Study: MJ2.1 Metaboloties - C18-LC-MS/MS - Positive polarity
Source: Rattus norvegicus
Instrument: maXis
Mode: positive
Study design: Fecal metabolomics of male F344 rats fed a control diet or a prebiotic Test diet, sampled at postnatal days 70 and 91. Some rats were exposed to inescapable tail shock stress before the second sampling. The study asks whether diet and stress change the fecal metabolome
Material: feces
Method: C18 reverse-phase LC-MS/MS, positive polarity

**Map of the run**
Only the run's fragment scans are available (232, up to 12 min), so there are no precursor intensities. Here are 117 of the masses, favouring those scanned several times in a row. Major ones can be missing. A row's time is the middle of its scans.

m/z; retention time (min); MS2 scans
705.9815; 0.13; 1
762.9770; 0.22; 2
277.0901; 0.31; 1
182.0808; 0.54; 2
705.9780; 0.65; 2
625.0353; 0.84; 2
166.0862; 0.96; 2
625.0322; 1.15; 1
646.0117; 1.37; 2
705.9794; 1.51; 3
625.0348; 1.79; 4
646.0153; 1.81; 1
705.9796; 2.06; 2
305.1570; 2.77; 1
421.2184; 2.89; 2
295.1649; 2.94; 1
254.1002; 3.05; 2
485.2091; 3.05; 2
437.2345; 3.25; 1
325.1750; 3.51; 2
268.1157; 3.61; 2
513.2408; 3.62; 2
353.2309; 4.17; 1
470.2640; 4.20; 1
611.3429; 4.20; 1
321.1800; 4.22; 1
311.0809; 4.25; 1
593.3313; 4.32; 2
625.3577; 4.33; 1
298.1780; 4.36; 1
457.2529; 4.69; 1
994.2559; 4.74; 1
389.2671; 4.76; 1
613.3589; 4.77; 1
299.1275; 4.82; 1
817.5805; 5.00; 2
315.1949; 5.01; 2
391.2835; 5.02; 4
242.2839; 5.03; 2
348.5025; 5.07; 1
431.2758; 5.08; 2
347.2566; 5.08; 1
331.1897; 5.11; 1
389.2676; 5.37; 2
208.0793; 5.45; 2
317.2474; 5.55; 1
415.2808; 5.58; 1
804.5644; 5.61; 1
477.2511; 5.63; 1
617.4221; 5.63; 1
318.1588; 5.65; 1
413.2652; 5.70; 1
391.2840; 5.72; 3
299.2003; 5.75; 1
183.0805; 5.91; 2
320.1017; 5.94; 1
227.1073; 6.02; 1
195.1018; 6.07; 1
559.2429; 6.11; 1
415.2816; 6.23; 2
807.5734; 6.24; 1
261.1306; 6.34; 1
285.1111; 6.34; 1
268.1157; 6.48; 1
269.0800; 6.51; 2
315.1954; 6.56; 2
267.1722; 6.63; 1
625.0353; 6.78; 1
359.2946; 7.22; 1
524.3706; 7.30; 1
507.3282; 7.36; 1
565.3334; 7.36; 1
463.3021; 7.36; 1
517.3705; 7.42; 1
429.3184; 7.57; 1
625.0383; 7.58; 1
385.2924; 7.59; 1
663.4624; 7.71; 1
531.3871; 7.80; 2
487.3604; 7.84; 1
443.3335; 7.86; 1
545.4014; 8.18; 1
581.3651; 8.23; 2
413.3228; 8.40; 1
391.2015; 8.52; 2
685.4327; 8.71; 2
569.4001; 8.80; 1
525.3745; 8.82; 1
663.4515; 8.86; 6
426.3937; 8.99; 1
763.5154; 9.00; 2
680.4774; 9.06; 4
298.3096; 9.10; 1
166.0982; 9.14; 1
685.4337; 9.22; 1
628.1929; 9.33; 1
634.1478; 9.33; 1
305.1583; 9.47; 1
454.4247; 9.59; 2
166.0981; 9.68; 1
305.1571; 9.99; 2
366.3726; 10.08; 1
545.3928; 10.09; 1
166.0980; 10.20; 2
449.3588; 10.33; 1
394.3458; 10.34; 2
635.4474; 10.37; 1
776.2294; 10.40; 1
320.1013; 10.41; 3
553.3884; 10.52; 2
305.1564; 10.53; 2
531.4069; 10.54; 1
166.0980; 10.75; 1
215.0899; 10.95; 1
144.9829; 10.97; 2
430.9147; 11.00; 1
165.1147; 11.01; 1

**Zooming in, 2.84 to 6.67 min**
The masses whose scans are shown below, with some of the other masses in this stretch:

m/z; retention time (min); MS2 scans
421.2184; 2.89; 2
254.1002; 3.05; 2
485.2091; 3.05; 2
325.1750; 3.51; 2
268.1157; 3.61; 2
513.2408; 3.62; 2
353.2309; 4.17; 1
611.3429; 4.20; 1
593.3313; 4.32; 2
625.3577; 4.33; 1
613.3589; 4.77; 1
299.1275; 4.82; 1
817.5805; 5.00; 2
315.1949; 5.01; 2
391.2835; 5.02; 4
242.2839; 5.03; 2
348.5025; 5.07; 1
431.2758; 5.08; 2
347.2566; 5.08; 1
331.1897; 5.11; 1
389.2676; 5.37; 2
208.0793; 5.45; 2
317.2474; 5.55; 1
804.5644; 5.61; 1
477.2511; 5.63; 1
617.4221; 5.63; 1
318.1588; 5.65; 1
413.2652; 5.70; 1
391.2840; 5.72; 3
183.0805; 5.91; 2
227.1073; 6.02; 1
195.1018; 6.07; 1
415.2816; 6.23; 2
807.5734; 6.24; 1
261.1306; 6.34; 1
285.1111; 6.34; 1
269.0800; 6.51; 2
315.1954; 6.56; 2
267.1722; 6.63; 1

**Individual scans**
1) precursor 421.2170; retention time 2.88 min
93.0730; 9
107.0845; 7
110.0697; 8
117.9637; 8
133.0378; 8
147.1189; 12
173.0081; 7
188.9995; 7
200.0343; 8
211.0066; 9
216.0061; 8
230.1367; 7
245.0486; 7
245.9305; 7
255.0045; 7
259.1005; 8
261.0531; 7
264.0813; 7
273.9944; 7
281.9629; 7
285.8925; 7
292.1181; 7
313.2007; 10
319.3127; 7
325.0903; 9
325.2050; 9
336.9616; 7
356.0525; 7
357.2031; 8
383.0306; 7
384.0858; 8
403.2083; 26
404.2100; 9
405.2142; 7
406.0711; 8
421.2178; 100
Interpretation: Tentative composition C21H34NaO7+. A better scan would help confirm this.

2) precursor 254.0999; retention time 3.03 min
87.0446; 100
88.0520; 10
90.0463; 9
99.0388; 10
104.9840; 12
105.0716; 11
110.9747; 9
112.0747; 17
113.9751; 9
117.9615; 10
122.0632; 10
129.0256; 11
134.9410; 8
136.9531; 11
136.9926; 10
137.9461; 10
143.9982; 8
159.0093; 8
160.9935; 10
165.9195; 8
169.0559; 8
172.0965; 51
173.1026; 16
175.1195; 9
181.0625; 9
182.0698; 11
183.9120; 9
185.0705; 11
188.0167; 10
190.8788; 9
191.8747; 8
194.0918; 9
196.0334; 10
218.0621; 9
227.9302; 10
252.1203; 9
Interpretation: The ion is C10H17NNaO5+. Another ion of the same compound would help confirm this. Estimated probability 0.94.
Peaks: 172.0965 C8H14NO3+ loss of C2H3NaO2 | 112.0747 C6H10NO+ | 87.0446 C4H7O2+

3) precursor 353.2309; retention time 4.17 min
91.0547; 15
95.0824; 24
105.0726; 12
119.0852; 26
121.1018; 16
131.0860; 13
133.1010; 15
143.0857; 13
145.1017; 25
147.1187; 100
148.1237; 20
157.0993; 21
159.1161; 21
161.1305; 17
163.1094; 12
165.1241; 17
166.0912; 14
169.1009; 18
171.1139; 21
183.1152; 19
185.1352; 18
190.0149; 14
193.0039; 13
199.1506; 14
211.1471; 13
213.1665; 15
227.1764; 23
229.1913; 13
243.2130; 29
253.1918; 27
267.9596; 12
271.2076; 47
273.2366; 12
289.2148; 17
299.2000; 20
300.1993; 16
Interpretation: C20H33O5+; most likely C20H32O5 as [M+H]+. No structure assigned. Much of the strong signal is not assigned to this ion.

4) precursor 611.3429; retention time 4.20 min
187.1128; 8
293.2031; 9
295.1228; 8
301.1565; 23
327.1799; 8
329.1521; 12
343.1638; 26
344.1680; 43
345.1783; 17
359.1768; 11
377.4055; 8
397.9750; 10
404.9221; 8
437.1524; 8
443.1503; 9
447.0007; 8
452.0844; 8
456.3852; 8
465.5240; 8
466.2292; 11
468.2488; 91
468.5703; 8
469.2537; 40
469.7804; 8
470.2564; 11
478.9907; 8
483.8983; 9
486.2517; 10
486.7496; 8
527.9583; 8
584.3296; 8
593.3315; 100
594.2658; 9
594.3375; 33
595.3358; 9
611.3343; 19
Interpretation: C33H47N4O7+; most likely C33H46N4O7 as [M+H]+. No structure assigned. Estimated probability 0.92. Likely class: Tetrapyrroles and derivatives.
Candidates for C33H46N4O7 [M+H]+, with the chance of each: CCC1C(C=C2NC(Cc3[nH]c(CC4NC(=O)C(C(C)O)=C4C)c(C)c3CCC(=O)O)=C(CCC(=O)O)C2C)NC(=O)C1C: 0.06 | CC=C1C(O)NC(Cc2[nH]c(C=c3[nH]c(=C(O)C4NC(=O)C(C)C4CC)c(C)c3CCC(=O)O)c(CCC(=O)O)c2C)C1C: 0.06 | other: 0.88
Peaks: 593.3315 C33H45N4O6+ loss of H2O | 486.2517 C30H34N2O4+• | 468.2488 C26H34N3O5+ | 359.1768 C23H23N2O2+ | 344.1680 C14H24N4O6+• | 343.1638 C19H23N2O4+ | 301.1565 C20H19N3+• | 295.1228 C21H15N2+

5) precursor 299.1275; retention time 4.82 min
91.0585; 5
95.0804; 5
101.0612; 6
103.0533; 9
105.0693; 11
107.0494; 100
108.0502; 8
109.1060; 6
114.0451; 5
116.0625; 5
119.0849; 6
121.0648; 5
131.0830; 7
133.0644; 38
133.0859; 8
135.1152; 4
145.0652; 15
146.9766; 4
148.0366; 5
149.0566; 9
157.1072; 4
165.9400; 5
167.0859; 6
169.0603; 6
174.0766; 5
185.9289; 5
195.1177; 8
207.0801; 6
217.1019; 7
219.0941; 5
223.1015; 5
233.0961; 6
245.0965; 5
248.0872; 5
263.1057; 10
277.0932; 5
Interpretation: The ion is C18H19O4+. Estimated probability 1.00.
Peaks: 263.1057 C18H15O2+ loss of 2 H2O | 245.0965 C18H13O+ loss of 3 H2O | 233.0961 C17H13O+ | 217.1019 C17H13+ | 207.0801 C15H11O+ loss of C3H8O3 | 195.1177 C15H15+ | 167.0859 C13H11+ | 145.0652 C10H9O+ | 133.0644 C9H9O+ | 121.0648 C8H9O+ | 119.0849 C9H11+ | 107.0494 C7H7O+ | 105.0693 C8H9+ | 103.0533 C8H7+

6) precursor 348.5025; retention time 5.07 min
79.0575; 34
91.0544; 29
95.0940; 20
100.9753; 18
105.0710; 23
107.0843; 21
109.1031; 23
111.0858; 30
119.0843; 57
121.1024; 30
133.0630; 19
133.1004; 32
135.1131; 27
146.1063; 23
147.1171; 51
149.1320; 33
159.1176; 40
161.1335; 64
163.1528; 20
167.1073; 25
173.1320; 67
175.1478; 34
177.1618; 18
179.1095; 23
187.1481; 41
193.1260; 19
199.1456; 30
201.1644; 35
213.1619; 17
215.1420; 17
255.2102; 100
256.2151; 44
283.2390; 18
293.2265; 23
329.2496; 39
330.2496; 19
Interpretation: By mass alone: 147.1171 C11H15+, 135.1131 C5H15N2O2+, 133.1004 C10H13+, 91.0544 C7H7+. Commonly read as 91.0544 (benzyl or tropylium), though other structures fit. No confident formula. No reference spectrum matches.

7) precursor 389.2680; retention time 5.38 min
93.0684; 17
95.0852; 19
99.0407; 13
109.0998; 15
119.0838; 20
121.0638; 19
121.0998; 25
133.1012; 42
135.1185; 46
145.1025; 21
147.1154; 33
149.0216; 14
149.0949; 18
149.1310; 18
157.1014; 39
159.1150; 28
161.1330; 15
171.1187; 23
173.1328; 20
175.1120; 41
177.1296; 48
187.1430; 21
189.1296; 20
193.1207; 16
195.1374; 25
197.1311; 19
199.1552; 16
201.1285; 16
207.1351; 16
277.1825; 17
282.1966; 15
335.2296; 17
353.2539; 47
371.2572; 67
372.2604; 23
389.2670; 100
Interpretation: The ion is C24H37O4+.

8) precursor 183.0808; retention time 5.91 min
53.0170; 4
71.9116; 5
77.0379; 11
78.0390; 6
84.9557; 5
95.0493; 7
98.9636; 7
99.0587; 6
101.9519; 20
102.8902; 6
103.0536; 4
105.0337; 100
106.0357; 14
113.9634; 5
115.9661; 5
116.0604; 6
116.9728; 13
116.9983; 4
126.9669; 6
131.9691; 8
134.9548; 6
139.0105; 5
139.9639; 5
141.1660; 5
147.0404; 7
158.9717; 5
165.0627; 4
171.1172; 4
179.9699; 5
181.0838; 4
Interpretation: Tentatively Benzophenone, O=C(c1ccccc1)c1ccccc1 (C13H10O, [M+H]+). Estimated probability 0.58. Likely class: Benzene and substituted derivatives.
Candidates for C13H10O [M+H]+, with the chance of each: Benzophenone, O=C(c1ccccc1)c1ccccc1: 0.58 | other: 0.42
Peaks: 105.0337 C7H5O+ loss of C6H6 | 103.0536 C8H7+ loss of C5H4O | 95.0493 C6H7O+ loss of C7H4 | 77.0379 C6H5+

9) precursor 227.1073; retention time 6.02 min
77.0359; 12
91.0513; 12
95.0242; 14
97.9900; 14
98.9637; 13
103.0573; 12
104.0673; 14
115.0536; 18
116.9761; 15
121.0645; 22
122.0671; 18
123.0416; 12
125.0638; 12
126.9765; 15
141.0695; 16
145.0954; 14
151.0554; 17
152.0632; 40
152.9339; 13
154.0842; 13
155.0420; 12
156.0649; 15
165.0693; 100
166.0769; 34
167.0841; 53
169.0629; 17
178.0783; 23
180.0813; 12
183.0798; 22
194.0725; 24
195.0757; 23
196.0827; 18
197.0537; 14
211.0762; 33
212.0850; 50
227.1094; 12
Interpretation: Tentative composition C15H15O2+.

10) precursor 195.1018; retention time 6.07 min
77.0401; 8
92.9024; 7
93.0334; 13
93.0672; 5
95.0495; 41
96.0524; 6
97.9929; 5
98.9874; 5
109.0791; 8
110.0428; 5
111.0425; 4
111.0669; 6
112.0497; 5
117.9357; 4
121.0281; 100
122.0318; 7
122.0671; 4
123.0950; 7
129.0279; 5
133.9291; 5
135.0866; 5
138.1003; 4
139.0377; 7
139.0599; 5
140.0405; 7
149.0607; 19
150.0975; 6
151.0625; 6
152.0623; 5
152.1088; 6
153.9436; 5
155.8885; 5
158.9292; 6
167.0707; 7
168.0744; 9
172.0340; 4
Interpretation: The ion is C11H15O3+. Estimated probability 0.99.
Candidates for C11H14O3 [M+H]+, with the chance of each: Butyl paraben, CCCCOC(=O)c1ccc(O)cc1: 0.07 | Isobutyl 4-hydroxybenzoate, CC(C)COC(=O)c1ccc(O)cc1: 0.07 | other: 0.86
Peaks: 167.0707 C9H11O3+ loss of C2H4 | 121.0281 C7H5O2+ loss of C4H10O | 95.0495 C6H7O+ | 93.0334 C6H5O+

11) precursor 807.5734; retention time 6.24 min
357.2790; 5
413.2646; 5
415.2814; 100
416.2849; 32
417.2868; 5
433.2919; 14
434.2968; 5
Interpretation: The ion is C48H80NaO8+. Estimated probability 1.00. Likely class: Steroids and steroid derivatives.
Peaks: 433.2919 C24H42NaO5+ | 415.2814 C24H40NaO4+ | 413.2646 C24H38NaO4+ | 357.2790 C24H37O2+

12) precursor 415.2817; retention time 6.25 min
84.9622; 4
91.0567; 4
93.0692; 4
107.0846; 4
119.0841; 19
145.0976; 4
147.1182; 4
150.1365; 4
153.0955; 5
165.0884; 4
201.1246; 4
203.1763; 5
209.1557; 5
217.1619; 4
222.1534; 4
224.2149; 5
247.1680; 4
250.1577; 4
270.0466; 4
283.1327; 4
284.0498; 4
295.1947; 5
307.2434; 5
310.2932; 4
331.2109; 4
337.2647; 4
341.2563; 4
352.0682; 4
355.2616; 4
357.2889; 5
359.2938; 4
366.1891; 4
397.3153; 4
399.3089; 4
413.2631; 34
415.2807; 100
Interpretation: Tentative composition C24H40NaO4+.

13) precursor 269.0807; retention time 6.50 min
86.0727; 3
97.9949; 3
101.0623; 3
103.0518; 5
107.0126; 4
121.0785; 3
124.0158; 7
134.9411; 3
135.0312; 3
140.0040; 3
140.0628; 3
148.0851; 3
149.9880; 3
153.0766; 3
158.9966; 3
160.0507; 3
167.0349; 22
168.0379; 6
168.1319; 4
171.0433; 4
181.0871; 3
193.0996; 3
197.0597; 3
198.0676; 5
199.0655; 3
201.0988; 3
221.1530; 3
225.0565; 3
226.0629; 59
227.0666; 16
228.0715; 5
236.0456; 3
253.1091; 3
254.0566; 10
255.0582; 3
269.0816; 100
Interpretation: Tentatively Tectochrysin, COc1cc(O)c2c(=O)cc(-c3ccccc3)oc2c1 or a related isomer (C16H12O4, [M+H]+). Estimated probability 0.70. Likely class: Flavonoids.
Candidates for C16H12O4 [M+H]+, with the chance of each: Tectochrysin, COc1cc(O)c2c(=O)cc(-c3ccccc3)oc2c1: 0.38 | other: 0.62
Peaks: 269.0816 precursor | 254.0566 C15H10O4+• | 226.0629 C14H10O3+• | 197.0597 C13H9O2+ loss of C3H4O2 | 171.0433 C11H7O2+ loss of C5H6O2 | 124.0158 C6H4O3+•

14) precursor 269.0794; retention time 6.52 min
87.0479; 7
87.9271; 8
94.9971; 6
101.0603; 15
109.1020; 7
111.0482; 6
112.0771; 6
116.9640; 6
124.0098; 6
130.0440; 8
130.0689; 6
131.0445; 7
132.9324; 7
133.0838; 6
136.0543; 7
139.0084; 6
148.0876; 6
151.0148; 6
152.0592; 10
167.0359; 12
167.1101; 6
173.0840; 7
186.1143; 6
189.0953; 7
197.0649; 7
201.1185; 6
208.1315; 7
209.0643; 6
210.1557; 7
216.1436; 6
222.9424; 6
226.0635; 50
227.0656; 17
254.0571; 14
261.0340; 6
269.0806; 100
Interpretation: The ion is C16H13O4+. A better scan would help confirm this.

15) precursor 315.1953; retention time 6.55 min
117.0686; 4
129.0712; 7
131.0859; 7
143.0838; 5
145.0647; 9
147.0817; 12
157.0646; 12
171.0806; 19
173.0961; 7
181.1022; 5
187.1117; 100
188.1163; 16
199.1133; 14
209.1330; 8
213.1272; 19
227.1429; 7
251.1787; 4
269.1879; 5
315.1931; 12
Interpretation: Level 2: 1,4a-dimethyl-9-oxo-7-propan-2-yl-3,4,10,10a-tetrahydro-2H-phenanthrene-1-carboxylic acid | C20H26O3 | [M+H]+ | CC(C)c1ccc2c(c1)C(=O)CC1C(C)(C(=O)O)CCCC21C. Class: Lipids and lipid-like molecules > Prenol lipids.
Peaks: 315.1931 precursor | 251.1787 C19H23+ loss of CH2O2 + H2O | 227.1429 C16H19O+ loss of C4H8O2 | 213.1272 C15H17O+ | 209.1330 C16H17+ | 187.1117 C13H15O+ | 173.0961 C12H13O+ | 171.0806 C12H11O+ | 157.0646 C11H9O+ | 145.0647 C10H9O+ | 131.0859 C10H11+

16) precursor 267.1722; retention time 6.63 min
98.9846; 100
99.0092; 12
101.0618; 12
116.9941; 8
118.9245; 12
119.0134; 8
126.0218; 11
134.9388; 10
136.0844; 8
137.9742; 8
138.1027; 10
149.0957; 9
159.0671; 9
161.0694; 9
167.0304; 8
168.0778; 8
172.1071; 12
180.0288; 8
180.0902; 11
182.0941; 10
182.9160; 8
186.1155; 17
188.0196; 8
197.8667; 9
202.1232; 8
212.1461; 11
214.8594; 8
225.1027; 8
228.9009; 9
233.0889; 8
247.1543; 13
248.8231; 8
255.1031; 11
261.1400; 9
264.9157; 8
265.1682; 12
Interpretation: Tentative composition C12H28O4P+.

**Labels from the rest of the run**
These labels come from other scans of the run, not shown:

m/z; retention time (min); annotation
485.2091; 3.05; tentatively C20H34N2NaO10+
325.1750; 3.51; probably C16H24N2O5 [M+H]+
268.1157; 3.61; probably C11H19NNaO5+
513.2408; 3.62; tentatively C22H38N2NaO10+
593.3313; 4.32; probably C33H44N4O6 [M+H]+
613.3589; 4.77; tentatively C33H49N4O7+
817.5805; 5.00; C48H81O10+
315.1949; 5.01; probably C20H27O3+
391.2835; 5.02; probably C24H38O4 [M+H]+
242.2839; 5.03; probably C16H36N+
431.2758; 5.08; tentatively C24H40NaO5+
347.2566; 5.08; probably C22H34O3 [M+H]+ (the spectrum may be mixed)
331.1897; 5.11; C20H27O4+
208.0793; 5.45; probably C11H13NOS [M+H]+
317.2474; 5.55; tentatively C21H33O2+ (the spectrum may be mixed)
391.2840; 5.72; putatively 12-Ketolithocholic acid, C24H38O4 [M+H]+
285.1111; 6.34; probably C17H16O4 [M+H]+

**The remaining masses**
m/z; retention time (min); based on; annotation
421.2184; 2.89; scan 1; tentatively C21H34NaO7+
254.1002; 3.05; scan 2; probably C10H17NNaO5+
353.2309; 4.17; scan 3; probably C20H32O5 [M+H]+ (the spectrum may be mixed)
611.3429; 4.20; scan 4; probably C33H46N4O7 [M+H]+
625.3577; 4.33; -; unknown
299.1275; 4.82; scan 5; C18H19O4+
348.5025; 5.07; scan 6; unknown
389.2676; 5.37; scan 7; probably C24H37O4+
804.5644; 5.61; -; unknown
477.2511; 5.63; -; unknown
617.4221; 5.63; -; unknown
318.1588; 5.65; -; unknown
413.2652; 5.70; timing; probably [M+Na]+ of the molecule that gives 391.2840 (putatively 12-Ketolithocholic acid)
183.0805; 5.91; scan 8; tentatively Benzophenone, C13H10O [M+H]+, usually a lab contaminant
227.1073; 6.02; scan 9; tentatively C15H15O2+
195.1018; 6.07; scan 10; C11H15O3+
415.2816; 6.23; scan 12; tentatively C24H40NaO4+
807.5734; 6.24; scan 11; C48H80NaO8+
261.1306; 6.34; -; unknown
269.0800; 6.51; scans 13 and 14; tentatively Tectochrysin or an isomer, C16H12O4 [M+H]+
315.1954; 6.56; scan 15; putatively 1,4a-dimethyl-9-oxo-7-propan-2-yl-3,4,10,10a-tetrahydro-2H-phenanthrene-1-carboxylic acid, C20H26O3 [M+H]+
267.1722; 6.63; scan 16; tentatively C12H28O4P+

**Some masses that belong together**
- At 5.72 min, 2 masses probably come from one molecule, putatively 12-Ketolithocholic acid (C24H38O4): 391.2840 [M+H]+ and 413.2652 [M+Na]+.